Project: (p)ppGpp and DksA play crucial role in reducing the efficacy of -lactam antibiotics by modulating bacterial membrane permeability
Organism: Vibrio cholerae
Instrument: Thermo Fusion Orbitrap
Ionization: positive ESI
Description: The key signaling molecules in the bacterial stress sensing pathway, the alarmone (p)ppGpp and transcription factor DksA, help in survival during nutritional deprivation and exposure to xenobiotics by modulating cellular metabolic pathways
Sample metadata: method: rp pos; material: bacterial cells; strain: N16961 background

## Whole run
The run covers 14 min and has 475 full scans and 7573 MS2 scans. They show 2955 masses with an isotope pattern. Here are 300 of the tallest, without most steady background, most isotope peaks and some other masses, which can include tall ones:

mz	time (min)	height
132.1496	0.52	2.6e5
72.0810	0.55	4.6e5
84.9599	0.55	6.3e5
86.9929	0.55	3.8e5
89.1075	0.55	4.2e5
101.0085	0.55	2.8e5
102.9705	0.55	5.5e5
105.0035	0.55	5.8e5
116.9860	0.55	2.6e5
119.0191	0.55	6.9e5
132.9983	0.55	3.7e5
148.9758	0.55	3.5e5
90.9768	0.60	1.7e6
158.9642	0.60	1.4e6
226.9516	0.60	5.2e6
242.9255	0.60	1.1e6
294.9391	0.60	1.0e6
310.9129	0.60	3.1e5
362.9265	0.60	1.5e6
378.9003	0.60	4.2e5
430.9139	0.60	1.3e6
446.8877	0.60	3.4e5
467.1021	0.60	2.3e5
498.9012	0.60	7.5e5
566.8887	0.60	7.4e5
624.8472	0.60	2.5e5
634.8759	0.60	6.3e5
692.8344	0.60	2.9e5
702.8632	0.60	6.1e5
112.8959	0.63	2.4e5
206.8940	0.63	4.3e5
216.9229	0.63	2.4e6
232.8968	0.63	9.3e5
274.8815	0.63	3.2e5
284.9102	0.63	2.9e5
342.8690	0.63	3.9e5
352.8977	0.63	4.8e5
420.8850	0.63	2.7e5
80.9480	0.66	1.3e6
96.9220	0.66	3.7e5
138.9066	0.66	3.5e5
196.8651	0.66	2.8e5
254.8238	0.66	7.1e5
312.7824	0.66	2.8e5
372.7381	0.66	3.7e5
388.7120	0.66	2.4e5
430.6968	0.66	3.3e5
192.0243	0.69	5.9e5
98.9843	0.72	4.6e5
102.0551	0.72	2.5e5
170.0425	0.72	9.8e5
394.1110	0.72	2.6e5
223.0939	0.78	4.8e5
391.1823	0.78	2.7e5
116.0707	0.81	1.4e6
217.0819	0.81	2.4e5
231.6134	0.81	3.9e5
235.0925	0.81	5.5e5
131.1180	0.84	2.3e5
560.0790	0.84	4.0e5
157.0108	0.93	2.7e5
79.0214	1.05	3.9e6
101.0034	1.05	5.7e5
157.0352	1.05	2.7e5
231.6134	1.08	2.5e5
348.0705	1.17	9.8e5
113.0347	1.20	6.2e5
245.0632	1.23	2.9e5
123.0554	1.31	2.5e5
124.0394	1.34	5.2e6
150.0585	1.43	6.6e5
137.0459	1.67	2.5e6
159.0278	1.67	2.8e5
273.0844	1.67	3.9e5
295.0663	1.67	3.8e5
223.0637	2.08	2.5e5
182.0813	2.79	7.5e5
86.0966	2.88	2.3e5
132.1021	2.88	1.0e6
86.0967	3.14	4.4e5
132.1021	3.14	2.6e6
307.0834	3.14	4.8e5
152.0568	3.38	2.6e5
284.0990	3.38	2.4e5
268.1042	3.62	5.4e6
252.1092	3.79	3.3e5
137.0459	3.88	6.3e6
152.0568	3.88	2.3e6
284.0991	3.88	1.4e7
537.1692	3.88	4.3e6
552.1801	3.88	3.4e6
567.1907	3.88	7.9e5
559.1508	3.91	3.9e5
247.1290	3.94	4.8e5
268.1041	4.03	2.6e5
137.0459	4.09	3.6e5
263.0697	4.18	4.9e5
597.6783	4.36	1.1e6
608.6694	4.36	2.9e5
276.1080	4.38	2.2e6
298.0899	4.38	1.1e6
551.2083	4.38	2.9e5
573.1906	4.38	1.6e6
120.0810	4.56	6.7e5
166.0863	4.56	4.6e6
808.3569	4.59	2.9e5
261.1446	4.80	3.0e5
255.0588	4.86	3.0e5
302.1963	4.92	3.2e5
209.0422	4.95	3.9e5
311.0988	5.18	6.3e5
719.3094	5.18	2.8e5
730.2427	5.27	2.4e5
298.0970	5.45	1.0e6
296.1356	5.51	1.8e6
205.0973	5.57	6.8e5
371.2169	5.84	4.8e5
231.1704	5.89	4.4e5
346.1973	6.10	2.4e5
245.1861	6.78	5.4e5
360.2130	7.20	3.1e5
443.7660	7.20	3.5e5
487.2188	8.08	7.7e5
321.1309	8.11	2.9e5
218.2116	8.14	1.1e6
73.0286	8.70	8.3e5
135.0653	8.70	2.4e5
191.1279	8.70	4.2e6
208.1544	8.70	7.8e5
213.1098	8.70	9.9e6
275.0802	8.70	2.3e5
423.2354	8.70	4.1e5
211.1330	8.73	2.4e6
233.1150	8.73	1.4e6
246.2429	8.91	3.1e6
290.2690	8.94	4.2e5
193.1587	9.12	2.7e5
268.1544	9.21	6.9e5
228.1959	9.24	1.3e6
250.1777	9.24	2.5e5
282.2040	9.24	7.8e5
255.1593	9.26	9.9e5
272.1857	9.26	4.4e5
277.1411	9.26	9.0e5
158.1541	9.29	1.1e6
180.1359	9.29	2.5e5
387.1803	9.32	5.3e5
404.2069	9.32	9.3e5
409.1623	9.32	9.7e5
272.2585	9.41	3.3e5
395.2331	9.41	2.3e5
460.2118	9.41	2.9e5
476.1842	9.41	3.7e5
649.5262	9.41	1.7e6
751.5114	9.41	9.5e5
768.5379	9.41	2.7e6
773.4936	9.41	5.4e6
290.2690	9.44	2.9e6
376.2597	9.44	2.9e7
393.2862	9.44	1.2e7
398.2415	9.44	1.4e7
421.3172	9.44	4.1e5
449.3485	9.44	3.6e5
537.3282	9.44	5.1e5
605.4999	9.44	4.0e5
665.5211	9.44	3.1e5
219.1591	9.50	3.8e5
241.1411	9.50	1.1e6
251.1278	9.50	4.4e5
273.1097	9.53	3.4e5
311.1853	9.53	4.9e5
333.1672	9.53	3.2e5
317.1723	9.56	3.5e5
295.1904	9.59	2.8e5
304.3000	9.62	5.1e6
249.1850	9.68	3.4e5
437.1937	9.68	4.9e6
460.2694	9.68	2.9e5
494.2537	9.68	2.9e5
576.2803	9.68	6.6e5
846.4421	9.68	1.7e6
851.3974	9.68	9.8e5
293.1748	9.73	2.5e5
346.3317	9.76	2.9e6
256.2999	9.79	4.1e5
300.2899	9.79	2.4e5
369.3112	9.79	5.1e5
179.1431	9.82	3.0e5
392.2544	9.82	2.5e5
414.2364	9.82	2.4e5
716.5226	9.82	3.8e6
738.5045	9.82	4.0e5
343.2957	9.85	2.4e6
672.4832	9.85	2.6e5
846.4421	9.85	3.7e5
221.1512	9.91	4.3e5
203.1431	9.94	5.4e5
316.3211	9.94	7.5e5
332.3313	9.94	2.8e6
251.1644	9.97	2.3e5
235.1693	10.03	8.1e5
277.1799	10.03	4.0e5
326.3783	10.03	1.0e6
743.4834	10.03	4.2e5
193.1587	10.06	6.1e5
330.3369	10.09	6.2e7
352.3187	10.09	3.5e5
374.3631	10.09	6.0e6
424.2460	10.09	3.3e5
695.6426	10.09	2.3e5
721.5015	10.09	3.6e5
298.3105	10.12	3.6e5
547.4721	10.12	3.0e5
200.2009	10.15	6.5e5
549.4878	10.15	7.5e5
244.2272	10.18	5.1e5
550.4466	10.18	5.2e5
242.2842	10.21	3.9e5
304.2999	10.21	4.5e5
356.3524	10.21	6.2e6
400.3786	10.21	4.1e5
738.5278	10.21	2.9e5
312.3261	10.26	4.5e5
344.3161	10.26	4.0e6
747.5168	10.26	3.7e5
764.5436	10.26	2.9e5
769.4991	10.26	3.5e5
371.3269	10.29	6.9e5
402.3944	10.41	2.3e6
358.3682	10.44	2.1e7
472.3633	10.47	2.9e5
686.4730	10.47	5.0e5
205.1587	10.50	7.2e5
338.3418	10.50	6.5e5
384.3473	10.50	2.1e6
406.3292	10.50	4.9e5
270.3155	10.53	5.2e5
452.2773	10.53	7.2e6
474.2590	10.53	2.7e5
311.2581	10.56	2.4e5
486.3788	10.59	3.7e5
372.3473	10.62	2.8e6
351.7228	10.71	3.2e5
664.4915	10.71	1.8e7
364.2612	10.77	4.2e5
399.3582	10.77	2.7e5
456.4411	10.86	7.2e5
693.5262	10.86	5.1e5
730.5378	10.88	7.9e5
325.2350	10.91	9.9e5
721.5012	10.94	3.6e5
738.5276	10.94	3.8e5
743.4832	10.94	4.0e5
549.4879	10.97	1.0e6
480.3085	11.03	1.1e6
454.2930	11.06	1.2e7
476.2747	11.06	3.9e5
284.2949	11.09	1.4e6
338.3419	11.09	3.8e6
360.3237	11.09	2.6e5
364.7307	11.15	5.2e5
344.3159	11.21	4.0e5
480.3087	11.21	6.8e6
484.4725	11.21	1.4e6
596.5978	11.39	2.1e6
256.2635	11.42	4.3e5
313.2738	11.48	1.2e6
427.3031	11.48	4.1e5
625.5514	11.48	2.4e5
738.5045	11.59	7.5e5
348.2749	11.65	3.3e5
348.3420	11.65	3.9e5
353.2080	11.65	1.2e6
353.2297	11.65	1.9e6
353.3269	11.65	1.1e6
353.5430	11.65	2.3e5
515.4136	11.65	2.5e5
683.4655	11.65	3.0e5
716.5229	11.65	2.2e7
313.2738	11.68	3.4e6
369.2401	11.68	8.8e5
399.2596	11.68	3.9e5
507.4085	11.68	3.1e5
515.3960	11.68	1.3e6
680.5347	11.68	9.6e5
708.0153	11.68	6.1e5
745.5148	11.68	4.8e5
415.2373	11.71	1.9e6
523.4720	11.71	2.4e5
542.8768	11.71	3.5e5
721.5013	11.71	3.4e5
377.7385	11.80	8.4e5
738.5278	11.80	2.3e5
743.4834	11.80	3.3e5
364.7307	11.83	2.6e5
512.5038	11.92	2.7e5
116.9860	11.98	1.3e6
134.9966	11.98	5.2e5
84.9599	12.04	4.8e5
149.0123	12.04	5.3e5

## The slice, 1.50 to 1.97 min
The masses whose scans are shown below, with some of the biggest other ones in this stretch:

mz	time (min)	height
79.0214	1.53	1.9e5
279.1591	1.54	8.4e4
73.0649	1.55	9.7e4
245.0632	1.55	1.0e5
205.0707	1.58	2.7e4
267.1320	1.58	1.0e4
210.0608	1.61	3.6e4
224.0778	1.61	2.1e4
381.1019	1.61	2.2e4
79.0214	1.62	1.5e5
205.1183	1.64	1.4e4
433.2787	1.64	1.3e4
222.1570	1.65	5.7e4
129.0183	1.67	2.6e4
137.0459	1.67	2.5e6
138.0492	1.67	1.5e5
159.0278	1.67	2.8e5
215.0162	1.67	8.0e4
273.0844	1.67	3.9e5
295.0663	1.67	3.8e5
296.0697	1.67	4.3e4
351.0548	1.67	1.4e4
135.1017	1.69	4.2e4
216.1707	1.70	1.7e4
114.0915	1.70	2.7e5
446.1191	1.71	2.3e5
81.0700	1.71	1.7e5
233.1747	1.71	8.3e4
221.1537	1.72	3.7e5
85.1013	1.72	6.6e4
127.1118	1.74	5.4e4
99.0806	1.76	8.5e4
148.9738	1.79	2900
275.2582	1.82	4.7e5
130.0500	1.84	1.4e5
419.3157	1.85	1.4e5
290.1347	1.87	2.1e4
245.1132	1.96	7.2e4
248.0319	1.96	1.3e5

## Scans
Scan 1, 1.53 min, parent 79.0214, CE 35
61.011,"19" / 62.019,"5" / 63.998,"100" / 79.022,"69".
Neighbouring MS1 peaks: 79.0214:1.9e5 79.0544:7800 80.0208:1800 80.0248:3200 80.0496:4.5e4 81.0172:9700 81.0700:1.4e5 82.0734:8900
Best structure, with high confidence: Dimethyl sulfoxide, C[S+](C)[O-] (C2H6OS, [M+H]+).
Possible structures for C2H6OS [M+H]+ (probability):
  Dimethyl sulfoxide, C[S+](C)[O-]: 90%
  none of these: 10%
Annotated peaks:
  61.011 C2H5S+ loss of H2O
  79.022 precursor

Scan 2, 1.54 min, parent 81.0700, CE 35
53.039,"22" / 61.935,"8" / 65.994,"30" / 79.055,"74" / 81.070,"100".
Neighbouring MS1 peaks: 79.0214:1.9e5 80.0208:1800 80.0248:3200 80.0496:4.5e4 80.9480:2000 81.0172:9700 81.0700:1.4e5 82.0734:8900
The ion is C6H9+. A better scan would help confirm this.

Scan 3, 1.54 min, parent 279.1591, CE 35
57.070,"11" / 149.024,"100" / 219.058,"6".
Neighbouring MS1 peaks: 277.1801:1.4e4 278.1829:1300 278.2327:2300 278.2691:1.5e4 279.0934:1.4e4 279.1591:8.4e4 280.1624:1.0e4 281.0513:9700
Likely Dibutyl phthalate, CCCCOC(=O)c1ccccc1C(=O)OCCCC or a close isomer (C16H22O4, [M+H]+). Class: Benzene and substituted derivatives.
Annotated peaks:
  57.070 C4H9+
  149.024 C8H5O3+

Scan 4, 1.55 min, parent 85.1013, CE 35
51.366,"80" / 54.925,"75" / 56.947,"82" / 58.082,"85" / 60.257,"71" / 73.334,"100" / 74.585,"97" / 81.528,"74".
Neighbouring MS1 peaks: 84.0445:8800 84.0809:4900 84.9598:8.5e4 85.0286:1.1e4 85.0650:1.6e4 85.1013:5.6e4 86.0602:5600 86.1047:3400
Tentative composition C6H13+. Much of the strong signal is not assigned to this ion. The spectrum may be mixed.

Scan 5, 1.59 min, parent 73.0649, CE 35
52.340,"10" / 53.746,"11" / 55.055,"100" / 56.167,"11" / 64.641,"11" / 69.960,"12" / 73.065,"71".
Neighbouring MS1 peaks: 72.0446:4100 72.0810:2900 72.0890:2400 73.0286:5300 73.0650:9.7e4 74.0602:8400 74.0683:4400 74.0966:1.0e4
The ion is C4H9O+. A better scan would help confirm this.
Possible structures for C4H8O [M+H]+ (probability):
  2-methylpropanal, CC(C)C=O: 13%
  Butanone, CCC(C)=O: 7%
  Butanal, CCCC=O: 4%
  none of these: 76%
Annotated peaks:
  55.055 C4H7+ loss of H2O
  73.065 precursor

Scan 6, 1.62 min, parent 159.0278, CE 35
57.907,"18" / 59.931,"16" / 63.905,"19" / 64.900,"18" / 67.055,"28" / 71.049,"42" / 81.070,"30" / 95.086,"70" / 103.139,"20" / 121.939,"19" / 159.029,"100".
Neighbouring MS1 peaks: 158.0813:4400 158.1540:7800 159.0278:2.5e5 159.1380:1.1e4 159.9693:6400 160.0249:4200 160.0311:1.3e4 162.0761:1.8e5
The ion is C5H4N4NaO+. This ion alone may not settle the call. Much of the strong signal is not assigned to this ion.

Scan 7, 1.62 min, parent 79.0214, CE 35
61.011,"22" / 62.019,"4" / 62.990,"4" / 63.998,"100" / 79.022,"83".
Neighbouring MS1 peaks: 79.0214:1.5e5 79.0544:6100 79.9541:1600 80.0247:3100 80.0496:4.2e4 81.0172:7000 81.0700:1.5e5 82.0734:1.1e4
Best structure, with high confidence: Dimethyl sulfoxide, C[S+](C)[O-] (C2H6OS, [M+H]+).
Possible structures for C2H6OS [M+H]+ (probability):
  Dimethyl sulfoxide, C[S+](C)[O-]: 90%
  none of these: 10%
Annotated peaks:
  61.011 C2H5S+ loss of H2O
  62.990 CH3OS+ loss of CH4
  79.022 precursor

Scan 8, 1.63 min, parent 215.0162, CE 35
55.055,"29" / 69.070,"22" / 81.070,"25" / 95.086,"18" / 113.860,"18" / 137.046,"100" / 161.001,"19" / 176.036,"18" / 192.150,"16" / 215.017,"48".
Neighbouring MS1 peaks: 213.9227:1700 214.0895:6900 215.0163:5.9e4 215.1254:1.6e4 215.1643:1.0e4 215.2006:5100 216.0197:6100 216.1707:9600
Tentative composition C6H8NaO7+. This ion alone may not settle the call. Much of the strong signal is not assigned to this ion.

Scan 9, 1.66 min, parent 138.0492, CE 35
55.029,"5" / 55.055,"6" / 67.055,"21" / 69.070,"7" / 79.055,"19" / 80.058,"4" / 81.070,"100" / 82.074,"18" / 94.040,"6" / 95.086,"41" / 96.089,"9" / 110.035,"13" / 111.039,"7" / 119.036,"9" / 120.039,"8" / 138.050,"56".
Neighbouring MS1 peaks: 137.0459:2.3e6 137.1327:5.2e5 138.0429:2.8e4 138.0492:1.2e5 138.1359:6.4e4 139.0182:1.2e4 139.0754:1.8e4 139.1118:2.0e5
The ion is C5H5N4O+. The selected precursor is its M+1 isotope peak.

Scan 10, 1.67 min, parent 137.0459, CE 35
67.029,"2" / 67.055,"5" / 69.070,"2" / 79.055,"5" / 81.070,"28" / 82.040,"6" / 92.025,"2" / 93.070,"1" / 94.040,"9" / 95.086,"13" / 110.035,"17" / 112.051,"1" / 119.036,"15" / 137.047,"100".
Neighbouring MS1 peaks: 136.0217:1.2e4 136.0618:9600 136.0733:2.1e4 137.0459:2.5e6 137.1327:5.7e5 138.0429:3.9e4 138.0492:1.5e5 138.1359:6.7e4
Elutes with scan 6, and together they fit one molecule, C5H4N4O, as [M+Na]+ there and [M+H]+ here. Tentatively Hypoxanthine, Oc1ncnc2nc[nH]c12 (C5H4N4O, [M+H]+).

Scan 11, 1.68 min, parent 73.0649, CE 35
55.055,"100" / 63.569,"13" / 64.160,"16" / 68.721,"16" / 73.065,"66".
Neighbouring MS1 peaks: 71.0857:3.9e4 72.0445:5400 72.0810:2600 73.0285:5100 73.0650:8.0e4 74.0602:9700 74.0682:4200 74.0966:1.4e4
The ion is C4H9O+. A better scan would help confirm this.
Possible structures for C4H8O [M+H]+ (probability):
  2-methylpropanal, CC(C)C=O: 10%
  Butanone, CCC(C)=O: 5%
  none of these: 85%
Annotated peaks:
  55.055 C4H7+ loss of H2O
  73.065 precursor

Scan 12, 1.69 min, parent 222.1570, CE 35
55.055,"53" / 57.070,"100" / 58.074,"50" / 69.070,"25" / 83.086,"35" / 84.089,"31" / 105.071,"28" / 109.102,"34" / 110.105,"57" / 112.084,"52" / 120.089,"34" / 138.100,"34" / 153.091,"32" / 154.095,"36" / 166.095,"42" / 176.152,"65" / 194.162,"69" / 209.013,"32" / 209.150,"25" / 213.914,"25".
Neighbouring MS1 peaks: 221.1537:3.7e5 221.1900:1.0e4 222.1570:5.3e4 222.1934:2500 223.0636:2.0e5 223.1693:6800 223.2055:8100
The ion is C14H21O2+. The selected precursor is its M+1 isotope peak.

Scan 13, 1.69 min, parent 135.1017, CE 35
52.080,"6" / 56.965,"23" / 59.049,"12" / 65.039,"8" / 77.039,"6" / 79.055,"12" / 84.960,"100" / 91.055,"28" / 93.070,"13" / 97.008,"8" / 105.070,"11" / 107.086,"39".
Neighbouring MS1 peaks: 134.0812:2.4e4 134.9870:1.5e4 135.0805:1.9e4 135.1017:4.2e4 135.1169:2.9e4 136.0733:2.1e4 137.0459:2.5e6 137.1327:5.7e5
Tentative composition C6H15O3+. Much of the strong signal is not assigned to this ion. The spectrum may be mixed.

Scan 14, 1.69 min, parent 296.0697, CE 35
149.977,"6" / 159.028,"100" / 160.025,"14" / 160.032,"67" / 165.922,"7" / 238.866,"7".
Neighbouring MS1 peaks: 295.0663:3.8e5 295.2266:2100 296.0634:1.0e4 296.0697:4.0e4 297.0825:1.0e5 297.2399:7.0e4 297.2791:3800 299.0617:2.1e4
Tentative composition C10H8N8NaO2+. The selected precursor is its M+1 isotope peak.

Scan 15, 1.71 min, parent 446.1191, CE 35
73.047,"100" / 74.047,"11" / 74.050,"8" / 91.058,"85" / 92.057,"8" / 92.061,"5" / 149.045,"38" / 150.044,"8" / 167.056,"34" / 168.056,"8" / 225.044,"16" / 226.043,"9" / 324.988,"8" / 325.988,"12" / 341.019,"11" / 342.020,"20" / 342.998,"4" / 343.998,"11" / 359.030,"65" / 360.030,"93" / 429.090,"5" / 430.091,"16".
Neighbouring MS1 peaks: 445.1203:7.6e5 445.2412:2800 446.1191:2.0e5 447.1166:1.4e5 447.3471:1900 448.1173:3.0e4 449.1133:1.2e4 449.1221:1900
Reads as siloxane background ion.

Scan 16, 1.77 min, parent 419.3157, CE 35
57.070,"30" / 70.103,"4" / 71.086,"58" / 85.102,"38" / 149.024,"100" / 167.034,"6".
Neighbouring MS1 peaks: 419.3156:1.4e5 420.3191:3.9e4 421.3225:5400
Ranked ion formulas (unconfirmed): C26H43O4+ 0.88. Top candidate: [M+H]+ of C26H42O4. Assuming C26H43O4+: fragments: 167.034 C8H7O4+, 149.024 C8H5O3+, 85.102 C6H13+, 71.086 C5H11+, 57.070 C4H9+. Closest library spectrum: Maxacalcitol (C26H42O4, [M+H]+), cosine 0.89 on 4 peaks; too weak to name it.

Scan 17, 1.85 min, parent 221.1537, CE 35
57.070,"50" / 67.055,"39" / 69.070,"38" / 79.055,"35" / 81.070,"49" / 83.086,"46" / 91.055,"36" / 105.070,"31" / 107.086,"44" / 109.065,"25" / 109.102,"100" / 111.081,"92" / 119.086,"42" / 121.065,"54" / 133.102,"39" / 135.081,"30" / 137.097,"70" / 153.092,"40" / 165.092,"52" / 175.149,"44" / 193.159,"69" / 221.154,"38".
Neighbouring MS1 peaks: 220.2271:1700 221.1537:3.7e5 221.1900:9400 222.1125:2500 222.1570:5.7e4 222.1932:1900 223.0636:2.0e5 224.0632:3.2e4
The ion is C14H21O2+.
Annotated peaks:
  57.070 C4H9+
  67.055 C5H7+
  69.070 C5H9+
  79.055 C6H7+
  81.070 C6H9+
  83.086 C6H11+
  91.055 C7H7+
  105.070 C8H9+
  107.086 C8H11+
  109.065 C7H9O+
  109.102 C8H13+
  111.081 C7H11O+
  119.086 C9H11+
  121.065 C8H9O+
  133.102 C10H13+ loss of C4H8O2
  135.081 C9H11O+ loss of C5H10O
  137.097 C9H13O+ loss of C5H8O
  153.092 C9H13O2+ loss of C5H8
  165.092 C10H13O2+ loss of C4H8
  175.149 C13H19+ loss of CH2O2
  193.159 C13H21O+ loss of CO
  221.154 precursor

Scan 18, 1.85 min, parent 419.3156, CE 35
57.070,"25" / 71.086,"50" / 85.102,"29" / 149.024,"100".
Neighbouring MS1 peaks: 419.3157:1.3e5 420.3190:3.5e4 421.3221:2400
Best formula C26H42O4 as [M+H]+; not identified further.
Annotated peaks:
  57.070 C4H9+
  71.086 C5H11+
  85.102 C6H13+
  149.024 C8H5O3+

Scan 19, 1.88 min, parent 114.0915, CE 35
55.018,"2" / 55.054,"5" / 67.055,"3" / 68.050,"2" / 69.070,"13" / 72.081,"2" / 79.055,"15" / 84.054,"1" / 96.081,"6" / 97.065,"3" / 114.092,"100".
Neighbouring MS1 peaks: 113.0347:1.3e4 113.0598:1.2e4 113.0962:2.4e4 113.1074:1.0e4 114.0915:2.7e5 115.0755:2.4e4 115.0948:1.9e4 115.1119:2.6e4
The ion is C6H12NO+.
Annotated peaks:
  55.018 C3H3O+ loss of C3H9N
  55.054 C4H7+ loss of C2H5NO
  67.055 C5H7+ loss of CH5NO
  68.050 C4H6N+ loss of C2H6O
  69.070 C5H9+ loss of CH3NO
  72.081 C4H10N+ loss of C2H2O
  79.055 C6H7+ loss of H2O + NH3
  96.081 C6H10N+ loss of H2O
  97.065 C6H9O+ loss of NH3
  114.092 precursor

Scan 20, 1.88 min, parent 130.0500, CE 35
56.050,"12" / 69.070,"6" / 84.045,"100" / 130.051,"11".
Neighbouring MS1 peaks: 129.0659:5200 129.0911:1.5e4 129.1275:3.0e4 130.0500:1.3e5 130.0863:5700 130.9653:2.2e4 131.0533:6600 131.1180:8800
The ion is C5H8NO3+.
Annotated peaks:
  56.050 C3H6N+ loss of C2H2O3
  84.045 C4H6NO+ loss of CH2O2
  130.051 precursor

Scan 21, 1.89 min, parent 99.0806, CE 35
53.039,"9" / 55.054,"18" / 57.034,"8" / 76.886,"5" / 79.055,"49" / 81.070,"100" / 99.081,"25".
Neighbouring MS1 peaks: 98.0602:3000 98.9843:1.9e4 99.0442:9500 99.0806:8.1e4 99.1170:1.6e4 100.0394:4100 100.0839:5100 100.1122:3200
Ion C6H11O+, likely [M+H]+ of C6H10O; structure open.
Possible structures for C6H10O [M+H]+ (probability):
  Cyclohexanone, O=C1CCCCC1: 21%
  3-methylcyclopentanone, CC1CCC(=O)C1: 8%
  4-hexen-3-one, CC=CC(=O)CC: 7%
  none of these: 64%
Annotated peaks:
  53.039 C4H5+ loss of C2H6O
  55.054 C4H7+ loss of C2H4O
  57.034 C3H5O+ loss of C3H6
  81.070 C6H9+ loss of H2O
  99.081 precursor

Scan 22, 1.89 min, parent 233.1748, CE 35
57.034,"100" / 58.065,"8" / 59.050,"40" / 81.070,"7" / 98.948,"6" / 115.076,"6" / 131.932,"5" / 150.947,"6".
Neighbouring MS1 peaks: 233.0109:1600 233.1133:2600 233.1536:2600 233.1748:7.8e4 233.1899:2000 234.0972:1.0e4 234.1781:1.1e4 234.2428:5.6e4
The ion is C12H25O4+.
Possible structures (probability):
  C=CCOCC(C)OCC(C)OCC(C)O as [M+H]+: 5%
  Tetrapropylene glycol, CC(O)COC(C)COC(C)COC(C)CO as [M+H-H2O]+: 5%
  none of these: 90%
Annotated peaks:
  57.034 C3H5O+
  59.050 C3H7O+
  81.070 C6H9+
  115.076 C6H11O2+

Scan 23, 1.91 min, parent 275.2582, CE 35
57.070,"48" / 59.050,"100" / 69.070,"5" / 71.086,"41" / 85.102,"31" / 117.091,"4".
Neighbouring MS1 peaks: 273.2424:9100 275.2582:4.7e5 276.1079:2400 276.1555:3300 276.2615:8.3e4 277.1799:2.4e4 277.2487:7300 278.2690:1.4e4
Ion C16H35O3+, likely [M+H]+ of C16H34O3; structure open.
Possible structures for C16H34O3 [M+H]+ (probability):
  1-(1-decoxypropan-2-yloxy)propan-2-ol, CCCCCCCCCCOCC(C)OCC(C)O: 11%
  CC(C)CCCC(C)CCOCC(C)OCC(C)O (in silico): 8%
  none of these: 81%
Annotated peaks:
  57.070 C4H9+
  59.050 C3H7O+
  69.070 C5H9+
  71.086 C5H11+
  85.102 C6H13+
  117.091 C6H13O2+

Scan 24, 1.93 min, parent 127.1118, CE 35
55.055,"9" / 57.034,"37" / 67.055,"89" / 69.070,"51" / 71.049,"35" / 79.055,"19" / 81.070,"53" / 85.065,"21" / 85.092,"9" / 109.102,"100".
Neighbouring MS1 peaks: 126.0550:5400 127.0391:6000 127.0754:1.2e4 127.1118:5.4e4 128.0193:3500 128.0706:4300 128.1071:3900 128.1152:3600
Ion C8H15O+, likely [M+H]+ of C8H14O; structure open.
Annotated peaks:
  55.055 C4H7+ loss of C4H8O
  57.034 C3H5O+ loss of C5H10
  67.055 C5H7+ loss of C3H8O
  69.070 C5H9+ loss of C3H6O
  71.049 C4H7O+ loss of C4H8
  79.055 C6H7+
  81.070 C6H9+ loss of C2H6O
  85.065 C5H9O+ loss of C3H6
  109.102 C8H13+ loss of H2O

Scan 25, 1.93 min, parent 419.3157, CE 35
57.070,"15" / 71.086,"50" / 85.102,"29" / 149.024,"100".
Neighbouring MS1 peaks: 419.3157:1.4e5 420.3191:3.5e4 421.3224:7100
Formula only (level 4): C26H42O4, [M+H]+.
Annotated peaks:
  57.070 C4H9+
  71.086 C5H11+
  85.102 C6H13+
  149.024 C8H5O3+

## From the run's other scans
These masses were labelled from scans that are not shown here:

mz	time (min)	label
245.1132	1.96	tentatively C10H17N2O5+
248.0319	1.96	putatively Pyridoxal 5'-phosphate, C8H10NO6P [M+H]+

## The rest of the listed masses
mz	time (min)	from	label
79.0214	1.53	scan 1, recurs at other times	Dimethyl sulfoxide, C2H6OS [M+H]+, usually a lab contaminant (perhaps background, or a peak's tail)
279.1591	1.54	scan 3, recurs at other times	likely Dibutyl phthalate or an isomer, C16H22O4 [M+H]+, usually a lab contaminant (perhaps background, or a peak's tail)
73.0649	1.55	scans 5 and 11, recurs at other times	probably C4H9O+ (perhaps background, or a peak's tail)
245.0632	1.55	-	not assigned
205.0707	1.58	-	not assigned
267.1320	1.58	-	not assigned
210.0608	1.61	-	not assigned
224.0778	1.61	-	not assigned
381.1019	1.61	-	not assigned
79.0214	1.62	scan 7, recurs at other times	Dimethyl sulfoxide, C2H6OS [M+H]+, usually a lab contaminant (perhaps background, or a peak's tail)
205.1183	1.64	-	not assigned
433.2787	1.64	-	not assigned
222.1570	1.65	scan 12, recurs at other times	perhaps an isotope peak of C14H21O2+ (perhaps background, or a peak's tail)
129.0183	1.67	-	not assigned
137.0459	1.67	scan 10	tentatively Hypoxanthine, C5H4N4O [M+H]+
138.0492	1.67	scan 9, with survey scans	probably an isotope peak of 137.0459
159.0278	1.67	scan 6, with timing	probably [M+Na]+ of the molecule that gives 137.0459 (tentatively Hypoxanthine)
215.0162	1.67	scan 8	tentatively C6H8NaO7+ (the spectrum may be mixed)
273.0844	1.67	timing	probably [2M+H]+ of the molecule that gives 137.0459 (tentatively Hypoxanthine)
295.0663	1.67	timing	probably [2M+Na]+ of the molecule that gives 137.0459 (tentatively Hypoxanthine)
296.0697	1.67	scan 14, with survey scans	probably an isotope peak of 295.0663
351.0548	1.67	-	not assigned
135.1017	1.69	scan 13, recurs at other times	tentatively C6H15O3+ (the spectrum may be mixed) (perhaps background, or a peak's tail)
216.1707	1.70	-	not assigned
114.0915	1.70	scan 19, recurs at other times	C6H12NO+ (perhaps background, or a peak's tail)
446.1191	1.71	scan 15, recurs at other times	probably a siloxane background ion (perhaps background, or a peak's tail)
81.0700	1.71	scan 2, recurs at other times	probably C6H9+ (perhaps background, or a peak's tail)
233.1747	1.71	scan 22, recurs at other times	C12H25O4+ (perhaps background, or a peak's tail)
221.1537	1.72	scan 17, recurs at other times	C14H21O2+ (perhaps background, or a peak's tail)
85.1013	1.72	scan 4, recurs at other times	tentatively C6H13+ (the spectrum may be mixed) (perhaps background, or a peak's tail)
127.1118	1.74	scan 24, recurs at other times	probably C8H14O [M+H]+ (perhaps background, or a peak's tail)
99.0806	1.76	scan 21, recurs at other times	probably C6H10O [M+H]+ (perhaps background, or a peak's tail)
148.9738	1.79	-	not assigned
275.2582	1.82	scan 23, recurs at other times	probably C16H34O3 [M+H]+ (perhaps background, or a peak's tail)
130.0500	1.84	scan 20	C5H8NO3+
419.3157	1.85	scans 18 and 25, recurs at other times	probably C26H42O4 [M+H]+ (perhaps background, or a peak's tail)
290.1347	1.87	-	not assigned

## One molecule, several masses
- At 1.67 min, 4 masses probably come from one molecule, tentatively Hypoxanthine (C5H4N4O): 137.0459 [M+H]+, 159.0278 [M+Na]+, 273.0844 [2M+H]+ and 295.0663 [2M+Na]+.